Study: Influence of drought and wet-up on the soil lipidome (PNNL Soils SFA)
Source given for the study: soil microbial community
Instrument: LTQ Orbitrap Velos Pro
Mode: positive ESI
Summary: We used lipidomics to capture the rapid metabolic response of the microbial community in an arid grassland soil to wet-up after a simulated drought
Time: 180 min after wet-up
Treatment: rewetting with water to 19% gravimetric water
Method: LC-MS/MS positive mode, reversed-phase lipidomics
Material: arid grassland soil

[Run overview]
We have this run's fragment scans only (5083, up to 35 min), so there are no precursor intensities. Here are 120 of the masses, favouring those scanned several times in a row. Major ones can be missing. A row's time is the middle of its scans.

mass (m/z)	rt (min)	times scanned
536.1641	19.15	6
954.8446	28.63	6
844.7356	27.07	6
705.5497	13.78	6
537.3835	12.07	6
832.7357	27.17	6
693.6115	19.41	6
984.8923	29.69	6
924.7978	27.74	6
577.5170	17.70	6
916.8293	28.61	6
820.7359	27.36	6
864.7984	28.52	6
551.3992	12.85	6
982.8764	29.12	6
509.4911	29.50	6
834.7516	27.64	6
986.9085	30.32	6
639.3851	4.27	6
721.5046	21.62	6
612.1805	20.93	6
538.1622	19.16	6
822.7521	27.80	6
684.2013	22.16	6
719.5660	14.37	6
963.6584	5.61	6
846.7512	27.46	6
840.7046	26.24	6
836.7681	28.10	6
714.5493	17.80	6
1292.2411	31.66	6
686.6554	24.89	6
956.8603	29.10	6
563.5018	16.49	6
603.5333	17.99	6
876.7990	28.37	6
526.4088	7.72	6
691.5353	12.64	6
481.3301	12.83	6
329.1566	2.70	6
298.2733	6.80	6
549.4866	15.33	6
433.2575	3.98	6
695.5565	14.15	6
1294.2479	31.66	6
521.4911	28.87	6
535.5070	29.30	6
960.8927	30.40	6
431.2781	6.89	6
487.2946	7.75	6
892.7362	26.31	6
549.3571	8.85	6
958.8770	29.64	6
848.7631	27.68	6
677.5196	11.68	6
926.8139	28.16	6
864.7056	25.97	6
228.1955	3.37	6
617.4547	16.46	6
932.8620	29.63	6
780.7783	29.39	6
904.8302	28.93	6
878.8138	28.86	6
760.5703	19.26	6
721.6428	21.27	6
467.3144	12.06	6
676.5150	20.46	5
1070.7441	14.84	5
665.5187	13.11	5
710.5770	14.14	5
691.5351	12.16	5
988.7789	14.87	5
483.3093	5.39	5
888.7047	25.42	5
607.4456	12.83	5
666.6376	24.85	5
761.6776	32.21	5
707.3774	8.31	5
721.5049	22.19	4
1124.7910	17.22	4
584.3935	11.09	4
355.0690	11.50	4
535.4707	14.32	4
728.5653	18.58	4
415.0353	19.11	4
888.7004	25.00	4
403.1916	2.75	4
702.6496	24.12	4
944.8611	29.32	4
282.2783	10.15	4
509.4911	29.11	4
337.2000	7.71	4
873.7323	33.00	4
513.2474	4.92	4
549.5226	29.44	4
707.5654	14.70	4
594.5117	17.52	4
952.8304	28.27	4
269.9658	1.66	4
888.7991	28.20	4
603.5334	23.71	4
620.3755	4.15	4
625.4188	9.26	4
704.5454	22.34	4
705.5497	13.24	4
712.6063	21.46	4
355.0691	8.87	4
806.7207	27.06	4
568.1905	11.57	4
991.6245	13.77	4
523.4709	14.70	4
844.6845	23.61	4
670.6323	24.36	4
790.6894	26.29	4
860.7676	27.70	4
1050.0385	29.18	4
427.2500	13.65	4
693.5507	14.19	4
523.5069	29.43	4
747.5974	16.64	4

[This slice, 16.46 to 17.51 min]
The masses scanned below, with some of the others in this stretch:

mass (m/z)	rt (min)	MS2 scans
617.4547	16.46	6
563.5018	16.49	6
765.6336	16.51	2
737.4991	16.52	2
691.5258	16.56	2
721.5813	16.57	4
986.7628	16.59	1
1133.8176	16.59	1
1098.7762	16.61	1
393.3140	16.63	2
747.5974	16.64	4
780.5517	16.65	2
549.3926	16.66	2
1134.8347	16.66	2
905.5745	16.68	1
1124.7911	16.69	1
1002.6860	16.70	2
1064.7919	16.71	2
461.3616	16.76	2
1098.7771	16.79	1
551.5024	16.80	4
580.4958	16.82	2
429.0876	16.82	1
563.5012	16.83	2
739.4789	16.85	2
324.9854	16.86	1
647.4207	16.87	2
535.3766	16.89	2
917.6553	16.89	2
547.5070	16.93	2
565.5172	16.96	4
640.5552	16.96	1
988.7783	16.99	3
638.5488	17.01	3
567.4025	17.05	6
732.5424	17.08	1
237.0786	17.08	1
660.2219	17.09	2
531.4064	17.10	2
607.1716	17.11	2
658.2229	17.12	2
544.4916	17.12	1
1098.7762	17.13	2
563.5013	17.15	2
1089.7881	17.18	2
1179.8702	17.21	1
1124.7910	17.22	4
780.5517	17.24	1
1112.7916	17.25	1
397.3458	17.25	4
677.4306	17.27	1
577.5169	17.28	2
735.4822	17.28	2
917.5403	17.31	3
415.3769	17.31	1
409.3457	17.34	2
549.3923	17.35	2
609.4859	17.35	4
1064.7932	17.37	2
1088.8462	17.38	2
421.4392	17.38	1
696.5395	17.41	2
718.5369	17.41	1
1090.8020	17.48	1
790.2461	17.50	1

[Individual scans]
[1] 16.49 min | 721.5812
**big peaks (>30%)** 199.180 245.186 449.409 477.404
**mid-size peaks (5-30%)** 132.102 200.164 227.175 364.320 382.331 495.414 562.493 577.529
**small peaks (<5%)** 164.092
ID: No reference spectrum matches. Candidate ion formulas, none certain: C39H82N2O7P+, score 0.19. Small ions: 132.102 C6H14NO2+.

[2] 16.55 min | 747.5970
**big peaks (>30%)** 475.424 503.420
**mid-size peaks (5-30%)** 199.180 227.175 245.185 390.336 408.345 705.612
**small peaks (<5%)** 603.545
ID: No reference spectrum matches. Candidate ion formulas, none certain: C41H84N2O7P+, score 0.38.

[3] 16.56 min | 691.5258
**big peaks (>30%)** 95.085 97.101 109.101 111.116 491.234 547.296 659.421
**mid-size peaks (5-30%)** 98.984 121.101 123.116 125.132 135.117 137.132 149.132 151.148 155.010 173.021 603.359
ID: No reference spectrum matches. No confident formula. Small ions: 151.148 C11H19+, 149.132 C11H17+, 137.132 C10H17+, 135.117 C10H15+, 125.132 C9H17+, 123.116 C9H15+, 121.101 C9H13+, 111.116 C8H15+, 109.101 C8H13+, 97.101 C7H13+, 95.085 C7H11+.

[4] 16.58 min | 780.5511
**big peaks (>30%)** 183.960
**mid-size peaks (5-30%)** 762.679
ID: Best ion formula, uncertain: C44H79NO8P+. Much of the strong signal is not assigned to this ion.

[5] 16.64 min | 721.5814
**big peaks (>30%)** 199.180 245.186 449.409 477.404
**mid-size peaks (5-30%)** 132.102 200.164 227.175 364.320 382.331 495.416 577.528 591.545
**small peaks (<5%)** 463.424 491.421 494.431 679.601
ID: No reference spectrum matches. Candidate ion formulas, none certain: C39H82N2O7P+, score 0.22. Small ions: 132.102 C6H14NO2+.

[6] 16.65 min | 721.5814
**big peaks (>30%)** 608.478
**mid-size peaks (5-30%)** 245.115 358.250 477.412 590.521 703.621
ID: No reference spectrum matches. Candidate ion formulas, none certain: C39H82N2O7P+, score 0.09.

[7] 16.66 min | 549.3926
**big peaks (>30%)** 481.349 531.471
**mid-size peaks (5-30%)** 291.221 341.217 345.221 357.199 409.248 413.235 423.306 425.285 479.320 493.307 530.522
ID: Best ion formula, uncertain: C36H53O4+. A better scan would help confirm this.

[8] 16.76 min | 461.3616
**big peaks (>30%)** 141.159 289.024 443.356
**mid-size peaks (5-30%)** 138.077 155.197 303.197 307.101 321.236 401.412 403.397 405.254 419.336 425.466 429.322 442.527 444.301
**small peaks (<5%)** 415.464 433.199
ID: Best ion formula, uncertain: C29H49O4+.

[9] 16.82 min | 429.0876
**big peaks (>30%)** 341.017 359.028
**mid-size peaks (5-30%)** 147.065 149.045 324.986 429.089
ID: Likely siloxane background ion. Confidence 0.95.

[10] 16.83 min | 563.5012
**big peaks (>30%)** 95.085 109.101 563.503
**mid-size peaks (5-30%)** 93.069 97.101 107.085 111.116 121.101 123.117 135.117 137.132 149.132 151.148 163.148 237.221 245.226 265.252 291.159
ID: The ion is C36H67O4+. Confidence 0.99.
Peak formulas, by exact mass: m/z 93.069 C7H9+; m/z 95.085 C7H11+; m/z 97.101 C7H13+; m/z 107.085 C8H11+; m/z 109.101 C8H13+; m/z 111.116 C8H15+; m/z 121.101 C9H13+; m/z 123.117 C9H15+; m/z 135.117 C10H15+; m/z 137.132 C10H17+; m/z 149.132 C11H17+; m/z 151.148 C11H19+; m/z 163.148 C12H19+; m/z 237.221 C16H29O+; m/z 245.226 C18H29+; m/z 265.252 C18H33O+; m/z 563.503 C36H67O4+ (precursor)

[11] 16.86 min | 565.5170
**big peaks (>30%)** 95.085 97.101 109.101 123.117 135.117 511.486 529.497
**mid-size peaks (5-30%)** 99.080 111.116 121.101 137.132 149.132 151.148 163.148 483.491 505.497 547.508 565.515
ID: The ion is C36H69O4+. Confidence 1.00. Likely class: Fatty Acyls.
Peak formulas, by exact mass: m/z 95.085 C7H11+; m/z 97.101 C7H13+; m/z 99.080 C6H11O+; m/z 109.101 C8H13+; m/z 111.116 C8H15+; m/z 121.101 C9H13+; m/z 123.117 C9H15+; m/z 135.117 C10H15+; m/z 137.132 C10H17+; m/z 149.132 C11H17+; m/z 151.148 C11H19+; m/z 163.148 C12H19+; m/z 483.491 C35H63+; m/z 505.497 C34H65O2+ loss of C2H4O2; m/z 511.486 C36H63O+ loss of 3 H2O; m/z 529.497 C36H65O2+ loss of 2 H2O; m/z 547.508 C36H67O3+ loss of H2O; m/z 565.515 C36H69O4+ (precursor)

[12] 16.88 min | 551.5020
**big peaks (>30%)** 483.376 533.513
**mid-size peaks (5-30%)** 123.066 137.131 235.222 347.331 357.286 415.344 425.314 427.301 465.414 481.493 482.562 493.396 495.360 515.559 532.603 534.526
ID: The ion is C35H67O4+. A better scan would help confirm this. Much of the strong signal is not assigned to this ion.

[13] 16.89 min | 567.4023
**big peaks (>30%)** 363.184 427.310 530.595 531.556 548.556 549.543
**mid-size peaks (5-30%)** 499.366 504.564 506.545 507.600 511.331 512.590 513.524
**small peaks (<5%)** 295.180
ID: The ion is C36H55O5+. A better scan would help confirm this. Much of the strong signal is not assigned to this ion.

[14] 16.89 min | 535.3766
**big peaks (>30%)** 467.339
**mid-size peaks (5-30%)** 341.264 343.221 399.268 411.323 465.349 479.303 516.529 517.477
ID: Best ion formula, uncertain: C35H51O4+. A better scan would help confirm this. Much of the strong signal is not assigned to this ion.

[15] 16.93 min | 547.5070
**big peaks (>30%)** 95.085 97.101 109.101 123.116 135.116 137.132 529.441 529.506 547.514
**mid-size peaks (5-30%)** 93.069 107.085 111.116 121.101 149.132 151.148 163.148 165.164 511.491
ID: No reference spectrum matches. No confident formula. Small ions: 165.164 C12H21+, 163.148 C12H19+, 151.148 C11H19+, 149.132 C11H17+, 137.132 C10H17+, 135.116 C10H15+, 123.116 C9H15+, 121.101 C9H13+, 111.116 C8H15+, 109.101 C8H13+, 107.085 C8H11+, 97.101 C7H13+, 95.085 C7H11+, 93.069 C7H9+.

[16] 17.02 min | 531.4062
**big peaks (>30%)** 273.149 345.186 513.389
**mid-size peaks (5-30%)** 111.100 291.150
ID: Best ion formula, uncertain: C30H59O5S+. A better scan would help confirm this. Much of the strong signal is not assigned to this ion.

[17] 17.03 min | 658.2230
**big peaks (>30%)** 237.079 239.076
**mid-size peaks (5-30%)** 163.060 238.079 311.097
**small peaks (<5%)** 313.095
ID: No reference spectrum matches. Candidate ion formulas, none certain: C34H37NNaO11+, score 0.08.

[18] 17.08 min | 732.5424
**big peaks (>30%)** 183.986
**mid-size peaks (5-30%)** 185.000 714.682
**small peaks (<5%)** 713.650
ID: Best ion formula, uncertain: C40H77NO8P+. What was isolated is the M+2 isotope of that ion.

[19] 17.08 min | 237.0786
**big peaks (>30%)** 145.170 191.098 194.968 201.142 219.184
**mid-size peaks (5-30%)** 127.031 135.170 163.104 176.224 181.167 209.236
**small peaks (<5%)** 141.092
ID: Best ion formula, uncertain: C12H14ClN2O+. A better scan would help confirm this. Much of the strong signal is not assigned to this ion.

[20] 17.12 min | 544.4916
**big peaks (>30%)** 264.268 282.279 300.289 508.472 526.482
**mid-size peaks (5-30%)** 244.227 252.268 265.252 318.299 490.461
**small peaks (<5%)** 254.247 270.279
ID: Tentatively the lipid Cer 32:0;O4 (C32H65NO5, [M+H]+). Confidence 0.65.
Peak formulas, by exact mass: m/z 244.227 C14H30NO2+; m/z 252.268 C17H34N+; m/z 254.247 C16H32NO+; m/z 264.268 C18H34N+; m/z 265.252 C18H33O+; m/z 270.279 C17H36NO+; m/z 282.279 C18H36NO+; m/z 300.289 C18H38NO2+; m/z 318.299 C18H40NO3+; m/z 490.461 C32H60NO2+ loss of 3 H2O; m/z 508.472 C32H62NO3+ loss of 2 H2O; m/z 526.482 C32H64NO4+ loss of H2O

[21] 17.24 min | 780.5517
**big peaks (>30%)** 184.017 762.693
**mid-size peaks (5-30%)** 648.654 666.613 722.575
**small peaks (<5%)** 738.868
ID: Best ion formula, uncertain: C44H79NO8P+. A better scan would help confirm this.

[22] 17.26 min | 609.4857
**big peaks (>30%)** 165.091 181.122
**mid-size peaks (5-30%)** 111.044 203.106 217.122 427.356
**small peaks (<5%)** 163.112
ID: Best ion formula, uncertain: C40H65O4+. Confidence 0.81.
Peak formulas, by exact mass: m/z 111.044 C6H7O2+; m/z 163.112 C11H15O+; m/z 165.091 C10H13O2+; m/z 181.122 C11H17O2+; m/z 203.106 C13H15O2+; m/z 217.122 C14H17O2+; m/z 427.356 C29H47O2+

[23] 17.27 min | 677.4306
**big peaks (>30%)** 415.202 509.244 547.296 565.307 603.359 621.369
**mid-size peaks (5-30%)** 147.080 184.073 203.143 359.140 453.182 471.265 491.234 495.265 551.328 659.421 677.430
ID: Best ion formula, uncertain: C42H62O5P+. Confidence 0.51.
Peak formulas, by exact mass: m/z 147.080 C10H11O+; m/z 203.143 C14H19O+; m/z 359.140 C20H24O4P+; m/z 415.202 C24H32O4P+; m/z 453.182 C26H30O5P+; m/z 471.265 C28H40O4P+; m/z 491.234 C30H36O4P+; m/z 495.265 C30H40O4P+; m/z 509.244 C30H38O5P+; m/z 547.296 C34H44O4P+; m/z 551.328 C34H48O4P+; m/z 565.307 C34H46O5P+; m/z 603.359 C38H52O4P+ loss of C4H10O; m/z 621.369 C38H54O5P+ loss of C4H8; m/z 659.421 C42H60O4P+ loss of H2O; m/z 677.430 C42H62O5P+ (precursor)

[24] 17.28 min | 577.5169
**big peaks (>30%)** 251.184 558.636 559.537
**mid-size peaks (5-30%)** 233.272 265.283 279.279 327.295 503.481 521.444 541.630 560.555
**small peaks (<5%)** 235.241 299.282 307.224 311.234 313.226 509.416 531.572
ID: The ion is C37H69O4+. A better scan would help confirm this.

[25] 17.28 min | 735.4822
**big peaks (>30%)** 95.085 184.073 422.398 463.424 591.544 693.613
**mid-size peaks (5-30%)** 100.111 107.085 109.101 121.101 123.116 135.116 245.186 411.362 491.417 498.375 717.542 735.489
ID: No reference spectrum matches. No confident formula. Small ions: 135.116 C10H15+, 123.116 C9H15+, 121.101 C9H13+, 109.101 C8H13+, 107.085 C8H11+, 100.111 C6H14N+, 95.085 C7H11+.

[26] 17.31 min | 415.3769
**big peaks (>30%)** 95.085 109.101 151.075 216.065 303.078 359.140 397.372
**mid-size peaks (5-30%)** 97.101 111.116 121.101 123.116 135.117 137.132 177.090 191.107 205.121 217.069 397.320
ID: C25H51O4+; most likely C25H50O4 as [M+H]+. No structure assigned.

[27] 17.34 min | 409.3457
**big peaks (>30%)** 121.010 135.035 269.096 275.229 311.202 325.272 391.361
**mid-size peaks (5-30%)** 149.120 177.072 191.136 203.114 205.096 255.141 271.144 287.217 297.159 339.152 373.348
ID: The ion is C29H45O+. A better scan would help confirm this. Much of the strong signal is not assigned to this ion.

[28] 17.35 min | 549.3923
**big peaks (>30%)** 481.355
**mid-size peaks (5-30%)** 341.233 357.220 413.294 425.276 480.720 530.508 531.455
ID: Best ion formula, uncertain: C36H53O4+. A better scan would help confirm this. Much of the strong signal is not assigned to this ion.

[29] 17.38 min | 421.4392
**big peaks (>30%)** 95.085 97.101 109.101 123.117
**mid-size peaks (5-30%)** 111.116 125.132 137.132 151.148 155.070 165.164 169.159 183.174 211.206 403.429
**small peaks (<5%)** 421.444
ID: C29H57O+; most likely C29H56O as [M+H]+. No structure assigned. Confidence 0.80.
Chance of each structure for C29H56O [M+H]+: nonacos-10-en-2-one, CCCCCCCCCCCCCCCCCCC=CCCCCCCCC(C)=O 18%; none of these 82%
Peak formulas, by exact mass: m/z 95.085 C7H11+; m/z 97.101 C7H13+; m/z 109.101 C8H13+; m/z 111.116 C8H15+; m/z 123.117 C9H15+; m/z 125.132 C9H17+; m/z 137.132 C10H17+; m/z 151.148 C11H19+; m/z 165.164 C12H21+; m/z 169.159 C11H21O+; m/z 183.174 C12H23O+; m/z 211.206 C14H27O+; m/z 403.429 C29H55+ loss of H2O; m/z 421.444 C29H57O+ (precursor)

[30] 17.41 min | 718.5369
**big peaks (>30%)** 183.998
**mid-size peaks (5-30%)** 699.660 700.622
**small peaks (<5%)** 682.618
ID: Best ion formula, uncertain: C39H77NO8P+. A better scan would help confirm this. Much of the strong signal is not assigned to this ion.

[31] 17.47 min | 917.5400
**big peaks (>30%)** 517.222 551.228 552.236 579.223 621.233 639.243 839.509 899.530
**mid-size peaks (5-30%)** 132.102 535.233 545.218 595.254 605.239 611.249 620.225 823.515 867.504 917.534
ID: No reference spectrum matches. No confident formula. Precursor loses H2O to 899.530. Small ions: 132.102 C6H14NO2+.

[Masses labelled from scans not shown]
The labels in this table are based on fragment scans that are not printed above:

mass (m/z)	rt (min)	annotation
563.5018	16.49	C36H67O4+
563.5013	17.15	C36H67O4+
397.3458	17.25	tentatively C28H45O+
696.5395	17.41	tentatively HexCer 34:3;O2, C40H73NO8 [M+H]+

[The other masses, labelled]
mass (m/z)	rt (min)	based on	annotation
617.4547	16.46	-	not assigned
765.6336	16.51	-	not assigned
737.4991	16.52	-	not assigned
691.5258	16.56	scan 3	not assigned
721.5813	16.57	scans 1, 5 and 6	not assigned
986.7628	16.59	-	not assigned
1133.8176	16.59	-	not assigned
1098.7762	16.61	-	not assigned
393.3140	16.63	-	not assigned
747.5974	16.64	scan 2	not assigned
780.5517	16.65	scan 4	tentatively C44H79NO8P+ (the spectrum may be mixed)
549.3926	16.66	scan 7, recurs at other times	tentatively C36H53O4+ (perhaps background, or a peak's tail)
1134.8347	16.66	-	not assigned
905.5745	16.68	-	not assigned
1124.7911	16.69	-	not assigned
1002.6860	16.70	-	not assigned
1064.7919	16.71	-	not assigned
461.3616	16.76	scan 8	tentatively C29H49O4+
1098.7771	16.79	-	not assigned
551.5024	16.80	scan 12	probably C35H67O4+ (the spectrum may be mixed)
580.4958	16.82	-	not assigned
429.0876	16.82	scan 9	probably a siloxane background ion
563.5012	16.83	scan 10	C36H67O4+
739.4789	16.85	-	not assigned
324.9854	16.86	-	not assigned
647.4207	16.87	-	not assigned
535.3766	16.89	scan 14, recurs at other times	tentatively C35H51O4+ (the spectrum may be mixed) (perhaps background, or a peak's tail)
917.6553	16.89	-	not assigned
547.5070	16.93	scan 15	not assigned
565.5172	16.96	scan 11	C36H69O4+
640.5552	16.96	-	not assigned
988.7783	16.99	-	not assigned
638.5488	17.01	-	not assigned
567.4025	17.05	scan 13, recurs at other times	probably C36H55O5+ (the spectrum may be mixed) (perhaps background, or a peak's tail)
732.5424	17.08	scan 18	perhaps an isotope peak of C40H77NO8P+
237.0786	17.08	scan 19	tentatively C12H14ClN2O+ (the spectrum may be mixed)
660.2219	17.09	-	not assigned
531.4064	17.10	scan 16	tentatively C30H59O5S+ (the spectrum may be mixed)
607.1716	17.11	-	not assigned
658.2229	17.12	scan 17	not assigned
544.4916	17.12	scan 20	tentatively Cer 32:0;O4, C32H65NO5 [M+H]+
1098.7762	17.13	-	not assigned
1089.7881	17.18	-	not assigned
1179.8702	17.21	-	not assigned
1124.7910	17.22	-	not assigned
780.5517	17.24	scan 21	tentatively C44H79NO8P+
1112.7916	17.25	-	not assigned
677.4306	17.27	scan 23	tentatively C42H62O5P+
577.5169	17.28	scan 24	probably C37H69O4+
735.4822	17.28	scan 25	not assigned
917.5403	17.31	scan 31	not assigned
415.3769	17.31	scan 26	probably C25H50O4 [M+H]+
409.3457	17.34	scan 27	probably C29H45O+ (the spectrum may be mixed)
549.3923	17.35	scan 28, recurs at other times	tentatively C36H53O4+ (the spectrum may be mixed) (perhaps background, or a peak's tail)
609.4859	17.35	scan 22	tentatively C40H65O4+
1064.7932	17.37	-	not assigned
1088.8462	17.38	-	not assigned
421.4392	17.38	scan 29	probably C29H56O [M+H]+
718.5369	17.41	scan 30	tentatively C39H77NO8P+ (the spectrum may be mixed)
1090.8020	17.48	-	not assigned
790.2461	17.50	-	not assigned